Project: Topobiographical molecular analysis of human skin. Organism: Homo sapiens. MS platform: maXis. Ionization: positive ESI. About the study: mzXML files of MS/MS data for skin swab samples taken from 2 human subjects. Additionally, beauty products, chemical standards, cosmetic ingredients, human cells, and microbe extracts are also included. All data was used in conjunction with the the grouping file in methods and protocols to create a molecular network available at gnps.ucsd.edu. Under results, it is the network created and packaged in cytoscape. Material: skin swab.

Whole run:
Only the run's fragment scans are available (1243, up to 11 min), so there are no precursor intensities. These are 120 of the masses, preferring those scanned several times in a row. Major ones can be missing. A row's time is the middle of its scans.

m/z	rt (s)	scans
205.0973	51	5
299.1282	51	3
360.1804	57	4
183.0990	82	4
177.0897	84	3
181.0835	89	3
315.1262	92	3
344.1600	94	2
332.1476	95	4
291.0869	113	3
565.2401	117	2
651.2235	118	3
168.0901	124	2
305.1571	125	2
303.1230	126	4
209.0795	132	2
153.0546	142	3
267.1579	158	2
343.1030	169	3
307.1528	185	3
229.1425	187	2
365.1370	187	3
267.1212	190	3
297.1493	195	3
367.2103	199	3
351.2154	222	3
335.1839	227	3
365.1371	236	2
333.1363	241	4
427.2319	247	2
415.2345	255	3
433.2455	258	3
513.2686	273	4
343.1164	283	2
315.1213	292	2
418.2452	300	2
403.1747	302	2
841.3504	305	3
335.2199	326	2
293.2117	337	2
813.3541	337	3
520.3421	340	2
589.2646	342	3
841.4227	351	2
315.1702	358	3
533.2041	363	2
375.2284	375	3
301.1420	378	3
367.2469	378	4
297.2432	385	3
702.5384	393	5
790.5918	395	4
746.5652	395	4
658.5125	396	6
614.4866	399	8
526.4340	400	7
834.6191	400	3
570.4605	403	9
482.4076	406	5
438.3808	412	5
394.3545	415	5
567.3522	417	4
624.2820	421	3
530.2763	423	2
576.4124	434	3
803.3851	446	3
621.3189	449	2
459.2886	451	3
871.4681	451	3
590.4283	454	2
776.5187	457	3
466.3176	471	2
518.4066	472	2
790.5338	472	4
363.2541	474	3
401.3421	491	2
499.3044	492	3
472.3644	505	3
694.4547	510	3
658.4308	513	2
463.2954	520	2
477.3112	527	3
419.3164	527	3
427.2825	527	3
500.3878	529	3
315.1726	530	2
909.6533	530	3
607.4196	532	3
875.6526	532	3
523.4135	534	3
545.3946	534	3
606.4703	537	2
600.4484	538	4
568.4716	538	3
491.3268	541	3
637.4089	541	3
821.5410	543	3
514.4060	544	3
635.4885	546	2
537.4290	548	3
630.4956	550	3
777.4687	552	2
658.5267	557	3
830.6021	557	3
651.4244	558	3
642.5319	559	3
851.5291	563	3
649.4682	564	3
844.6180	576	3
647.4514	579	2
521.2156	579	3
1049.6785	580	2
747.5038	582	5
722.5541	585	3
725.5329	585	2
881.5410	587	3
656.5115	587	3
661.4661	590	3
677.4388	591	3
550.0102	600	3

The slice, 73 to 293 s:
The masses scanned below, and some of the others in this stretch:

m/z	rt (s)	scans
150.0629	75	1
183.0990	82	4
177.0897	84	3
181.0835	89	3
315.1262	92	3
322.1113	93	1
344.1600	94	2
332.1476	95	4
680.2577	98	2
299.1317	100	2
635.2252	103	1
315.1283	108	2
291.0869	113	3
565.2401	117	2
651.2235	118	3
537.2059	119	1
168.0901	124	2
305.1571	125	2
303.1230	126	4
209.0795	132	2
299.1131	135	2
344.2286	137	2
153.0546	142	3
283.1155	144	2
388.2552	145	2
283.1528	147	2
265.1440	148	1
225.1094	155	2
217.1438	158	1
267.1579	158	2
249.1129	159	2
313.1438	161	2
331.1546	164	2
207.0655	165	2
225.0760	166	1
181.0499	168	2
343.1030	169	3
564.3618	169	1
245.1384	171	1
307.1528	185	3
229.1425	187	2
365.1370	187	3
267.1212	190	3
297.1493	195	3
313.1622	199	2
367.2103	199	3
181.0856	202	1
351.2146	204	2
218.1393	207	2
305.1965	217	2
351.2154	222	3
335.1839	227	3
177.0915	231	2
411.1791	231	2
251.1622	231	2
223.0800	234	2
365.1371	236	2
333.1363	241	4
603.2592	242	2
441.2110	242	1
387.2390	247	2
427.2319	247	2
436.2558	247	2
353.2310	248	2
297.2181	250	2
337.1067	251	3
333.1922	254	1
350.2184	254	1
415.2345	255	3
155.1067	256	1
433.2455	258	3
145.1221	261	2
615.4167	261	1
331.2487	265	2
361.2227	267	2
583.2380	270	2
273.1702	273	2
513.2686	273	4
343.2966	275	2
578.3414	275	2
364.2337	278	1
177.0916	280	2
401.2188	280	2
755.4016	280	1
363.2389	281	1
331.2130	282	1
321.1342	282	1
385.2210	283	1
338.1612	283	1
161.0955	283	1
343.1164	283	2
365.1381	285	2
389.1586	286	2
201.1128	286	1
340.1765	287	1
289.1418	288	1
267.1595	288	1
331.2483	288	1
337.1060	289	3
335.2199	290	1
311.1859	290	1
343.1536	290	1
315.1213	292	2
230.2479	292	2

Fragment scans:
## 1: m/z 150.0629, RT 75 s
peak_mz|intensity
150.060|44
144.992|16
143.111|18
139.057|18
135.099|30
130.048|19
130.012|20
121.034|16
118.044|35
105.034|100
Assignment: Ion formula probably C9H9O2+. The selected precursor is its M+1 isotope peak.

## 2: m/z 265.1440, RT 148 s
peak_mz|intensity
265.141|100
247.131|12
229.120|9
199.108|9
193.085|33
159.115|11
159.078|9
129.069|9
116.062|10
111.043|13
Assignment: The ion is C15H21O4+.
Peaks: 111.043: C6H7O2+ (loss of C9H14O2); 129.069: C10H9+ (loss of C5H12O4); 159.078: C11H11O+ (loss of C4H10O3); 159.115: C12H15+ (loss of C3H6O4); 193.085: C11H13O3+ (loss of C4H8O); 229.120: C15H17O2+ (loss of 2 H2O); 247.131: C15H19O3+ (loss of H2O); 265.141: C15H21O4+ (precursor)

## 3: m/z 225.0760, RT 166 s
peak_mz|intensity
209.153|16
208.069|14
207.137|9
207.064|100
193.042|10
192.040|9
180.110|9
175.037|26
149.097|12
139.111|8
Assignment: The ion is C11H13O5+.
Peaks: 175.037: C10H7O3+; 207.064: C11H11O4+ (loss of H2O)
Structure candidates for C11H12O5 [M+H]+, most likely first: 9% Sinapic acid, COc1cc(C=CC(=O)O)cc(OC)c1O; 6% 3-(3-hydroxy-4,5-dimethoxyphenyl)prop-2-enoic acid, COc1cc(C=CC(=O)O)cc(O)c1OC; 85% not listed

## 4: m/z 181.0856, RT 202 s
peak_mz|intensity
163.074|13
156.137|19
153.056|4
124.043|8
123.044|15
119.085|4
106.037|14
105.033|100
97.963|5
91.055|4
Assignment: C10H13O3+; most likely C10H12O3 as [M+H]+. No structure assigned.
Peaks: 91.055: C7H7+ (loss of C3H6O3); 105.033: C7H5O+ (loss of C3H8O2); 119.085: C9H11+ (loss of CH2O3); 123.044: C7H7O2+ (loss of C3H6O); 153.056: C8H9O3+ (loss of C2H4); 163.074: C10H11O2+ (loss of H2O)
Structure candidates for C10H12O3 [M+H]+, most likely first: 38% 2-hydroxypropyl benzoate, CC(O)COC(=O)c1ccccc1; 62% not listed

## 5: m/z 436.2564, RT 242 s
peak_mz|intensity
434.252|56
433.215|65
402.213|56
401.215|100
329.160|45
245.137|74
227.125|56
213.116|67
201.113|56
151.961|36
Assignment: The ion is C20H38NO9+. A better scan would help confirm this.
Peaks: 201.113: C10H17O4+; 227.125: C12H19O4+; 245.137: C12H21O5+ (loss of C8H17NO4); 401.215: C20H33O8+ (loss of H2O + NH3); 402.213: C19H32NO8+

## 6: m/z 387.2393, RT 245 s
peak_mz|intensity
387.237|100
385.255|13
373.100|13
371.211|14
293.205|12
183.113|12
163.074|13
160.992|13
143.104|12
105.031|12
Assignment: Ion formula probably C20H35O7+. Another ion of the same compound would help confirm this.

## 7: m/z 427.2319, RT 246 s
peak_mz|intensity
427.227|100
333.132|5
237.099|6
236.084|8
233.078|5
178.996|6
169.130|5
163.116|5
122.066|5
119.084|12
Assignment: Ion formula probably C20H36NaO8+. Another ion of the same compound would help confirm this.

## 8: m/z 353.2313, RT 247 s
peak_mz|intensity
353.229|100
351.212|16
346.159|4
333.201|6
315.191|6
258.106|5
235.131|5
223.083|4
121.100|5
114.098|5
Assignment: Ion formula probably C18H34NaO5+. Another ion of the same compound would help confirm this.

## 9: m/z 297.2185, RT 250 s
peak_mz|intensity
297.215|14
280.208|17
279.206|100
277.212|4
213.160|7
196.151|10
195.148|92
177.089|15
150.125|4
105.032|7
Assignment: C16H29N2O3+; most likely C16H28N2O3 as [M+H]+. No structure assigned.
Peaks: 105.032: C7H5O+; 195.148: C11H19N2O+ (loss of C5H10O2); 279.206: C16H27N2O2+ (loss of H2O); 297.215: C16H29N2O3+ (precursor)

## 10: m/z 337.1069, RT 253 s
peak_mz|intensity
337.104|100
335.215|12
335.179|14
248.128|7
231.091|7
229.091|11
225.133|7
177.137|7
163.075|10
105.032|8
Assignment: Ion formula probably C18H18NaO5+. Another ion of the same compound would help confirm this.

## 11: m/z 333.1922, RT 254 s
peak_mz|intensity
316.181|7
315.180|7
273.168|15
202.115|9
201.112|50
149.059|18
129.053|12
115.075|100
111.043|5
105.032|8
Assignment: C16H29O7+; most likely C16H28O7 as [M+H]+. No structure assigned.
Peaks: 105.032: C7H5O+; 111.043: C6H7O2+; 115.075: C6H11O2+; 129.053: C6H9O3+; 149.059: C9H9O2+; 201.112: C10H17O4+ (loss of C6H12O3); 273.168: C14H25O5+ (loss of C2H4O2); 315.180: C16H27O6+ (loss of H2O)

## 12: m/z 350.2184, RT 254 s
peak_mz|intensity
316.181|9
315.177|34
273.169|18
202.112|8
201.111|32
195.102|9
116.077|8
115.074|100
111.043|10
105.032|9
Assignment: Elutes with scan 11, and together they fit one molecule, C16H28O7, as [M+H]+ there and [M+NH4]+ here. That would make the ion C16H32NO7+.
Peaks: 105.032: C7H5O+; 111.043: C6H7O2+; 115.074: C6H11O2+; 201.111: C10H17O4+ (loss of C6H15NO3); 273.169: C14H25O5+ (loss of C2H7NO2); 315.177: C16H27O6+ (loss of H2O + NH3)

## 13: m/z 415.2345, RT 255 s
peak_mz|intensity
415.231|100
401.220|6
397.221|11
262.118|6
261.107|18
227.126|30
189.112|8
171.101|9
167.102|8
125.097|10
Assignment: Ion formula probably C21H35O8+. Another ion of the same compound would help confirm this.

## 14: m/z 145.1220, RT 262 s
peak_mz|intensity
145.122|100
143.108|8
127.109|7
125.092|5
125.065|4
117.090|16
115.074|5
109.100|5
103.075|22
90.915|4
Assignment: Ion formula probably C8H17O2+.
Peaks: 103.075: C5H11O2+ (loss of C3H6); 109.100: C8H13+ (loss of 2 H2O); 115.074: C6H11O2+ (loss of C2H6); 117.090: C6H13O2+ (loss of C2H4); 127.109: C8H15O+ (loss of H2O); 145.122: C8H17O2+ (precursor)
Structure candidates for C8H16O2 [M+H]+, most likely first: 14% ethyl hexanoate, CCCCCC(=O)OCC; 7% Methyl heptanoate, CCCCCCC(=O)OC; 79% not listed

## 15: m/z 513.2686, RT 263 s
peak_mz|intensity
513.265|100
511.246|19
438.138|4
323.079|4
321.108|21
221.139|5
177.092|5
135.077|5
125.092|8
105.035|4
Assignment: Ion formula probably C24H42NaO10+. Another ion of the same compound would help confirm this.

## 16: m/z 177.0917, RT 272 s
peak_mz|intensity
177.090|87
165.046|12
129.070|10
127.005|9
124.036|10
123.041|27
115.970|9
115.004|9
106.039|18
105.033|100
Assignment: Ion formula probably C11H13O2+. A better scan would help confirm this.
Peaks: 105.033: C7H5O+ (loss of C4H8O); 129.070: C10H9+ (loss of CH4O2); 177.090: C11H13O2+ (precursor)

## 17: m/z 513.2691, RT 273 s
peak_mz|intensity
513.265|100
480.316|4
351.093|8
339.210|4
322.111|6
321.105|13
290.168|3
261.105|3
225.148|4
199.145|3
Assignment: Ion formula probably C24H42NaO10+. Another ion of the same compound would help confirm this.

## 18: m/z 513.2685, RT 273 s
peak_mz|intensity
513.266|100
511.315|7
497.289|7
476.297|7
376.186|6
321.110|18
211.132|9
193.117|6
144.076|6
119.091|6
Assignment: Ion formula probably C24H42NaO10+. Another ion of the same compound would help confirm this.

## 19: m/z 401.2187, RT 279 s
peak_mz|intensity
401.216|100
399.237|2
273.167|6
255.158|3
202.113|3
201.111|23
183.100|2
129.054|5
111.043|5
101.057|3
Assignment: Ion formula probably C20H33O8+.
Peaks: 111.043: C6H7O2+; 129.054: C6H9O3+; 183.100: C10H15O3+; 201.111: C10H17O4+; 255.158: C14H23O4+ (loss of C6H10O4); 273.167: C14H25O5+ (loss of C6H8O3); 401.216: C20H33O8+ (precursor)

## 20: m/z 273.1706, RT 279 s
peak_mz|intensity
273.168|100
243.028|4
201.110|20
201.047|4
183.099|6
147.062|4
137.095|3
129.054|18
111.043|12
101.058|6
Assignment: Ion formula probably C14H25O5+.
Peaks: 101.058: C5H9O2+ (loss of C9H16O3); 111.043: C6H7O2+ (loss of C8H18O3); 129.054: C6H9O3+ (loss of C8H16O2); 137.095: C9H13O+ (loss of C5H12O4); 183.099: C10H15O3+ (loss of C4H10O2); 201.110: C10H17O4+ (loss of C4H8O); 273.168: C14H25O5+ (precursor)

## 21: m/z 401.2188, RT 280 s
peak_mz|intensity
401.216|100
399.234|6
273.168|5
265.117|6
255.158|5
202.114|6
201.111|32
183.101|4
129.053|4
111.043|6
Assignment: Ion formula probably C20H33O8+.
Peaks: 111.043: C6H7O2+; 129.053: C6H9O3+; 183.101: C10H15O3+; 201.111: C10H17O4+; 255.158: C14H23O4+ (loss of C6H10O4); 273.168: C14H25O5+ (loss of C6H8O3); 401.216: C20H33O8+ (precursor)

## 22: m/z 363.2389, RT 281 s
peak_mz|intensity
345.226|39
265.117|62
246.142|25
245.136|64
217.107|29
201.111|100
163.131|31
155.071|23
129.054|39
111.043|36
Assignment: C18H35O7+; most likely C18H34O7 as [M+H]+. No structure assigned.
Peaks: 111.043: C6H7O2+; 129.054: C6H9O3+; 155.071: C8H11O3+; 163.131: C8H19O3+; 201.111: C10H17O4+ (loss of C8H18O3); 217.107: C10H17O5+ (loss of C8H18O2); 245.136: C12H21O5+ (loss of C6H14O2); 345.226: C18H33O6+ (loss of H2O)

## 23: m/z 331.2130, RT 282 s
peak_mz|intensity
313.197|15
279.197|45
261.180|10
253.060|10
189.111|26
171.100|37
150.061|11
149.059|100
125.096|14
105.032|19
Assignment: Ion formula probably C17H31O6+. A better scan would help confirm this.
Peaks: 105.032: C7H5O+; 125.096: C8H13O+; 149.059: C9H9O2+; 171.100: C9H15O3+ (loss of C8H16O3); 189.111: C9H17O4+ (loss of C8H14O2); 313.197: C17H29O5+ (loss of H2O)

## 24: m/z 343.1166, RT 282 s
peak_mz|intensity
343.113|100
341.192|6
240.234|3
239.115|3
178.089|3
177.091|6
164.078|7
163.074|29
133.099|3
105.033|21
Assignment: Tentatively Scutellarein tetramethyl ether, COc1ccc(-c2cc(=O)c3c(OC)c(OC)c(OC)cc3o2)cc1 or a related isomer (C19H18O6, [M+H]+). A better scan would help confirm this.
Peaks: 105.033: C7H5O+; 133.099: C10H13+; 163.074: C10H11O2+ (loss of C9H8O4); 177.091: C11H13O2+ (loss of C8H6O4); 343.113: C19H19O6+ (precursor)
Structure candidates for C19H18O6 [M+H]+, most likely first: 21% Scutellarein tetramethyl ether, COc1ccc(-c2cc(=O)c3c(OC)c(OC)c(OC)cc3o2)cc1; 8% 6-Demethoxytangeretin, COc1ccc(-c2cc(=O)c3c(OC)cc(OC)c(OC)c3o2)cc1; 4% 6,7,8-trimethoxy-2-(4-methoxyphenyl)chromen-4-one, COc1ccc(-c2cc(=O)c3cc(OC)c(OC)c(OC)c3o2)cc1; 67% not listed

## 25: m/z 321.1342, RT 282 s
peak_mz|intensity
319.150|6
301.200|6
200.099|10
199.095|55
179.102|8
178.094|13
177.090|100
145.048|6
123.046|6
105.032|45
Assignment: Ion formula probably C17H21O6+.
Peaks: 105.032: C7H5O+; 145.048: C6H9O4+ (loss of C11H12O2); 177.090: C11H13O2+ (loss of C6H8O4); 199.095: C10H15O4+ (loss of C7H6O2)

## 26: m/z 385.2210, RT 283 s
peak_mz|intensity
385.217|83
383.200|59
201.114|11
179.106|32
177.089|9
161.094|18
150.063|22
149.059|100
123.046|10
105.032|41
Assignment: Elutes with scan 22, and together they fit one molecule, C18H34O7, as [M+H]+ there and [M+Na]+ here. The ion is then C18H34NaO7+.
Peaks: 149.059: C9H9O2+; 179.106: C11H15O2+; 385.217: C18H34NaO7+ (precursor)

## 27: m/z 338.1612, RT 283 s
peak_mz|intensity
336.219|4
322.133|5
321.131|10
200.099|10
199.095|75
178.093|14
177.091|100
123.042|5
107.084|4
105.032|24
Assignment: C17H24NO6+; most likely C17H20O6 as [M+NH4]+. No structure assigned.
Peaks: 105.032: C7H5O+; 123.042: C7H7O2+; 177.091: C11H13O2+ (loss of C6H11NO4); 199.095: C10H15O4+ (loss of C7H9NO2); 321.131: C17H21O6+ (loss of NH3)

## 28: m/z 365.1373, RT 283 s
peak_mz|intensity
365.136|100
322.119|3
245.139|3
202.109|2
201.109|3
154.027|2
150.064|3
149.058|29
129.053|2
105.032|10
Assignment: Ion formula probably C20H22NaO5+. Another ion of the same compound would help confirm this.
Peaks: 149.058: C9H9O2+; 365.136: C20H22NaO5+ (precursor)

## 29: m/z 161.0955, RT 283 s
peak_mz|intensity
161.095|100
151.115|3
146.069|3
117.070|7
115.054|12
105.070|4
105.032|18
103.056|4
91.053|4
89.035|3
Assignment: Ion formula probably C11H13O+.
Peaks: 91.053: C7H7+ (loss of C4H6O); 103.056: C8H7+ (loss of C3H6O); 105.032: C7H5O+ (loss of C4H8); 105.070: C8H9+ (loss of C3H4O); 115.054: C9H7+ (loss of C2H6O); 117.070: C9H9+ (loss of C2H4O); 161.095: C11H13O+ (precursor)

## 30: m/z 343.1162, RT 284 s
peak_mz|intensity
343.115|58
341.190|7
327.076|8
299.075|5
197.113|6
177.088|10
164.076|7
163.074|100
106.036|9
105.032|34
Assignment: Elutes with scan 27, and together they fit one molecule, C17H20O6, as [M+NH4]+ there and [M+Na]+ here. Without that clue: Tentatively Scutellarein tetramethyl ether, COc1ccc(-c2cc(=O)c3c(OC)c(OC)c(OC)cc3o2)cc1 or a related isomer (C19H18O6, [M+H]+). A better scan would help confirm this.
Peaks: 105.032: C7H5O+; 163.074: C10H11O2+ (loss of C9H8O4); 177.088: C11H13O2+ (loss of C8H6O4); 343.115: C19H19O6+ (precursor)
Structure candidates for C19H18O6 [M+H]+, most likely first: 21% Scutellarein tetramethyl ether, COc1ccc(-c2cc(=O)c3c(OC)c(OC)c(OC)cc3o2)cc1; 8% 6-Demethoxytangeretin, COc1ccc(-c2cc(=O)c3c(OC)cc(OC)c(OC)c3o2)cc1; 4% 6,7,8-trimethoxy-2-(4-methoxyphenyl)chromen-4-one, COc1ccc(-c2cc(=O)c3cc(OC)c(OC)c(OC)c3o2)cc1; 67% not listed

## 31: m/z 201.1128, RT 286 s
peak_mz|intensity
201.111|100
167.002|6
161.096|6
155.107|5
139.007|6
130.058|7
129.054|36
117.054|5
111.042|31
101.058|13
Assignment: Ion formula probably C10H17O4+.
Peaks: 101.058: C5H9O2+ (loss of C5H8O2); 111.042: C6H7O2+ (loss of C4H10O2); 117.054: C5H9O3+ (loss of C5H8O); 129.054: C6H9O3+ (loss of C4H8O); 155.107: C9H15O2+ (loss of CH2O2); 201.111: C10H17O4+ (precursor)

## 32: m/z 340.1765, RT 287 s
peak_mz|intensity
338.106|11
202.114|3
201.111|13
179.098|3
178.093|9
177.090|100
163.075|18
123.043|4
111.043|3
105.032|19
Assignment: C17H26NO6+; most likely C17H22O6 as [M+NH4]+. No structure assigned.
Peaks: 105.032: C7H5O+; 123.043: C7H7O2+; 163.075: C10H11O2+ (loss of C7H15NO4); 177.090: C11H13O2+ (loss of C6H13NO4); 201.111: C10H17O4+ (loss of C7H9NO2)

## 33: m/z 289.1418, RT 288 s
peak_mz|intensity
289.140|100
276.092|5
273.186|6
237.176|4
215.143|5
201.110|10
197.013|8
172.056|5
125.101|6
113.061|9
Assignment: Ion formula probably C15H22NaO4+. Another ion of the same compound would help confirm this.

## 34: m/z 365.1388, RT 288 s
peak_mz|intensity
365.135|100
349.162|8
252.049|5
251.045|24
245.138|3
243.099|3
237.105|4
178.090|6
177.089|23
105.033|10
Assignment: Tentatively Di(propylene glycol) dibenzoate, CC(COCC(C)OC(=O)c1ccccc1)OC(=O)c1ccccc1 or a related isomer (C20H22O5, [M+Na]+). Another ion of the same compound would help confirm this.
Peaks: 105.033: C7H5O+; 365.135: C20H22NaO5+ (precursor)

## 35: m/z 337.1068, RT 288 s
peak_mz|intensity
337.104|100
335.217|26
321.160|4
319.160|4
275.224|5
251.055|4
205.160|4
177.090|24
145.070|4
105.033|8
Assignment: Ion formula probably C18H18NaO5+. Another ion of the same compound would help confirm this.

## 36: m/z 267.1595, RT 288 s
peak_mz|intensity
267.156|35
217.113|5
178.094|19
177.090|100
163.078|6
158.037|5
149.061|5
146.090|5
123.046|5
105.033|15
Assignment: Ion formula probably C15H23O4+.
Peaks: 105.033: C7H5O+ (loss of C8H18O3); 149.061: C9H9O2+ (loss of C6H14O2); 177.090: C11H13O2+ (loss of C4H10O2); 267.156: C15H23O4+ (precursor)

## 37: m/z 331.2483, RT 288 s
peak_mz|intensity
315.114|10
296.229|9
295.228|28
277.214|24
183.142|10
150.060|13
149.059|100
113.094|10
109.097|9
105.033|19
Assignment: Tentatively 9-(9-hydroxynonoxy)-9-oxononanoic acid, O=C(O)CCCCCCCC(=O)OCCCCCCCCCO (C18H34O5, [M+H]+). A better scan would help confirm this.
Peaks: 105.033: C7H5O+; 113.094: C7H13O+; 149.059: C9H9O2+; 277.214: C18H29O2+ (loss of 3 H2O); 295.228: C18H31O3+ (loss of 2 H2O)
Structure candidates for C18H34O5 [M+H]+, most likely first: 56% 9-(9-hydroxynonoxy)-9-oxononanoic acid, O=C(O)CCCCCCCC(=O)OCCCCCCCCCO; 44% not listed

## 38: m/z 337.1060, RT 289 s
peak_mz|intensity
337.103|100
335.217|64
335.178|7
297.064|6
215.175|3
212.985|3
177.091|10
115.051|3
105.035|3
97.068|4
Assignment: Ion formula probably C18H18NaO5+. Another ion of the same compound would help confirm this.

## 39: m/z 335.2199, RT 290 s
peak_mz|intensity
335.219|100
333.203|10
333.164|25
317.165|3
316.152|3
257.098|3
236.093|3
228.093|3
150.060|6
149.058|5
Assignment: Ion formula probably C20H31O4+. A better scan would help confirm this.

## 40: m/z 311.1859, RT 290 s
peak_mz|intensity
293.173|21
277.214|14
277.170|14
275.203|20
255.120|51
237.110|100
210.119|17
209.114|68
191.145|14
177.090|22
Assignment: Ion formula probably C17H27O5+.
Peaks: 177.090: C11H13O2+ (loss of C6H14O3); 209.114: C12H17O3+ (loss of C5H10O2); 237.110: C13H17O4+ (loss of C4H10O); 255.120: C13H19O5+ (loss of C4H8); 293.173: C17H25O4+ (loss of H2O)

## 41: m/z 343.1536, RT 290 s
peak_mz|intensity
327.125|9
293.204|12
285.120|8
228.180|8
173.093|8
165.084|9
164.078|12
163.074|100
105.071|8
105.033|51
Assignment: [M+H]+ of C20H22O5; probably Di(propylene glycol) dibenzoate, CC(COCC(C)OC(=O)c1ccccc1)OC(=O)c1ccccc1 or a near isomer.
Peaks: 105.033: C7H5O+; 163.074: C10H11O2+ (loss of C10H12O3); 327.125: C19H19O5+ (loss of CH4)
Structure candidates for C20H22O5 [M+H]+, most likely first: 43% Di(propylene glycol) dibenzoate, CC(COCC(C)OC(=O)c1ccccc1)OC(=O)c1ccccc1; 9% 3-(3-benzoyloxypropoxy)propyl benzoate, O=C(OCCCOCCCOC(=O)c1ccccc1)c1ccccc1; 7% 2-(2-benzoyloxypropoxy)propyl benzoate, CC(COC(=O)c1ccccc1)OCC(C)OC(=O)c1ccccc1; 41% not listed

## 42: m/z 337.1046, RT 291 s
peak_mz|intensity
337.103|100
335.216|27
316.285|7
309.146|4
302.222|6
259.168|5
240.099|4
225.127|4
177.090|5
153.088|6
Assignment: Ion formula probably C18H18NaO5+. Another ion of the same compound would help confirm this.

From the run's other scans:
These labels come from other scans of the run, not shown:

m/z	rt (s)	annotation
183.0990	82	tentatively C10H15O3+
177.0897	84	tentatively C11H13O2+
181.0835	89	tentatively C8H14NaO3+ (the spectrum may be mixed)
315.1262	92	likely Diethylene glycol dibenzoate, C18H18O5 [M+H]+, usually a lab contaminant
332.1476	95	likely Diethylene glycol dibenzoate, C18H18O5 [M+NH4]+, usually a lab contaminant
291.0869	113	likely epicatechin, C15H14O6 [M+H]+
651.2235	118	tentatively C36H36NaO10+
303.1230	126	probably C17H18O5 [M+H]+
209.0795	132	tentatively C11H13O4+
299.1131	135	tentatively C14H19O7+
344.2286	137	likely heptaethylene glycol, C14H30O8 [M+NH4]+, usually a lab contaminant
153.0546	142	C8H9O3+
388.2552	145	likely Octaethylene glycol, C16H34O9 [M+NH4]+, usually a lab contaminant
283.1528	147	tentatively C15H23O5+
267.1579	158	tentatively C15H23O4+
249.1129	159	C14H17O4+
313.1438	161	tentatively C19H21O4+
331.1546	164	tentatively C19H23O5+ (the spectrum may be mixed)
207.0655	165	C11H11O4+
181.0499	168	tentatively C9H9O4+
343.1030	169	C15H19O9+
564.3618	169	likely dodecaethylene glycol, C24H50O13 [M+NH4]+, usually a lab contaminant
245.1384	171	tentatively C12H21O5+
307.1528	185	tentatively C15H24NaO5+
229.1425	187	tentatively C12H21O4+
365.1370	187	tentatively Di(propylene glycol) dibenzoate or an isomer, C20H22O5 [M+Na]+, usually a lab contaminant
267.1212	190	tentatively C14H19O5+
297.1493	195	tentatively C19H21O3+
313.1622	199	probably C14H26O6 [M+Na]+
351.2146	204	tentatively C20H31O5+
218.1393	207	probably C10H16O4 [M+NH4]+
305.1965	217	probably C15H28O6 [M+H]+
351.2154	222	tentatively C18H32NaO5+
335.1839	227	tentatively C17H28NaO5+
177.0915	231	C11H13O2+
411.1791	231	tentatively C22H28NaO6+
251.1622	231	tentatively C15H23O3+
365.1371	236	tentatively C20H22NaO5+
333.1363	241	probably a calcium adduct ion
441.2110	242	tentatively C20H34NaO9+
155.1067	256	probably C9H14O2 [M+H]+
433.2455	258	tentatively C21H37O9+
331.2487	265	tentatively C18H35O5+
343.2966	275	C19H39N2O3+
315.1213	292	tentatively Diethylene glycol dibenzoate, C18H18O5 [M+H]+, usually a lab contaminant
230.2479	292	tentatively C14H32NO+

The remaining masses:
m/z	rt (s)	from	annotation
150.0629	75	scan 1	perhaps an isotope peak of C9H9O2+
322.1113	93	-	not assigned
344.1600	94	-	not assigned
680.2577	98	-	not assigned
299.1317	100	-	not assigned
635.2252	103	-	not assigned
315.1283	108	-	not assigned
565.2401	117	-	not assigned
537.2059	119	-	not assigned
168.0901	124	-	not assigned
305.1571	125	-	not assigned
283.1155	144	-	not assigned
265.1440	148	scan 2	C15H21O4+
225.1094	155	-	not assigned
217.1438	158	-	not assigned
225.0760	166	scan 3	C11H13O5+
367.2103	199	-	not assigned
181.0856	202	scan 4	probably C10H12O3 [M+H]+
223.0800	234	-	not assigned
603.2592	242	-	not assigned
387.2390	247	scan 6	tentatively C20H35O7+
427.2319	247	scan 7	tentatively C20H36NaO8+
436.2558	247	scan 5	probably C20H38NO9+
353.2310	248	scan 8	tentatively C18H34NaO5+
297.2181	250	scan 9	probably C16H28N2O3 [M+H]+
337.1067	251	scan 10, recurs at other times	tentatively C18H18NaO5+ (perhaps background, or a peak's tail)
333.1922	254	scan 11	probably C16H28O7 [M+H]+
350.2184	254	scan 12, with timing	probably [M+NH4]+ of the molecule that gives 333.1922 (C16H28O7)
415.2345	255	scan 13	tentatively C21H35O8+
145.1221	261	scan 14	tentatively C8H17O2+
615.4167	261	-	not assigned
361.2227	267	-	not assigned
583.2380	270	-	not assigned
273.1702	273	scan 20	tentatively C14H25O5+
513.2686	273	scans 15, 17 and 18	tentatively C24H42NaO10+
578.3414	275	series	likely a PEG-type polymer or detergent, one of a series 44.026 Da apart in neutral mass
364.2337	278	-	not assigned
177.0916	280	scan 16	tentatively C11H13O2+
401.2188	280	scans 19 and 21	tentatively C20H33O8+
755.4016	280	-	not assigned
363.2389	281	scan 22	probably C18H34O7 [M+H]+
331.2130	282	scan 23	tentatively C17H31O6+
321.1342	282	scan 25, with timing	probably [M+H]+ of the molecule that gives 338.1612 (C17H20O6)
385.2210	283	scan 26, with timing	probably [M+Na]+ of the molecule that gives 363.2389 (C18H34O7)
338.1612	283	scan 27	probably C17H20O6 [M+NH4]+
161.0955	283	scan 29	tentatively C11H13O+
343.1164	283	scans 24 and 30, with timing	tentatively Scutellarein tetramethyl ether or an isomer, C19H18O6 [M+H]+, though it may just be [M+Na]+ of the molecule that gives 338.1612 (C17H20O6)
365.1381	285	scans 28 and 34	tentatively Di(propylene glycol) dibenzoate or an isomer, C20H22O5 [M+Na]+, usually a lab contaminant
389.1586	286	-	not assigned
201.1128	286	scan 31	tentatively C10H17O4+
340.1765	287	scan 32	probably C17H22O6 [M+NH4]+
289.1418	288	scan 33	tentatively C15H22NaO4+
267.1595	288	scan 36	tentatively C15H23O4+
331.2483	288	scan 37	tentatively 9-(9-hydroxynonoxy)-9-oxononanoic acid, C18H34O5 [M+H]+
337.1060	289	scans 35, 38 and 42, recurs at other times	tentatively C18H18NaO5+ (perhaps background, or a peak's tail)
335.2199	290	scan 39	tentatively C20H31O4+
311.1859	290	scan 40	tentatively C17H27O5+
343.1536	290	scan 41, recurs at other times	likely Di(propylene glycol) dibenzoate or an isomer, C20H22O5 [M+H]+, usually a lab contaminant (perhaps background, or a peak's tail)

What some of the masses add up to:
- At 254 s, 2 masses probably come from one molecule, C16H28O7: 333.1922 [M+H]+ and 350.2184 [M+NH4]+.
- At 281 s, 2 masses probably come from one molecule, C18H34O7: 363.2389 [M+H]+ and 385.2210 [M+Na]+.
- At 283 s, 2 masses probably come from one molecule, C17H20O6: 338.1612 [M+NH4]+ and 321.1342 [M+H]+.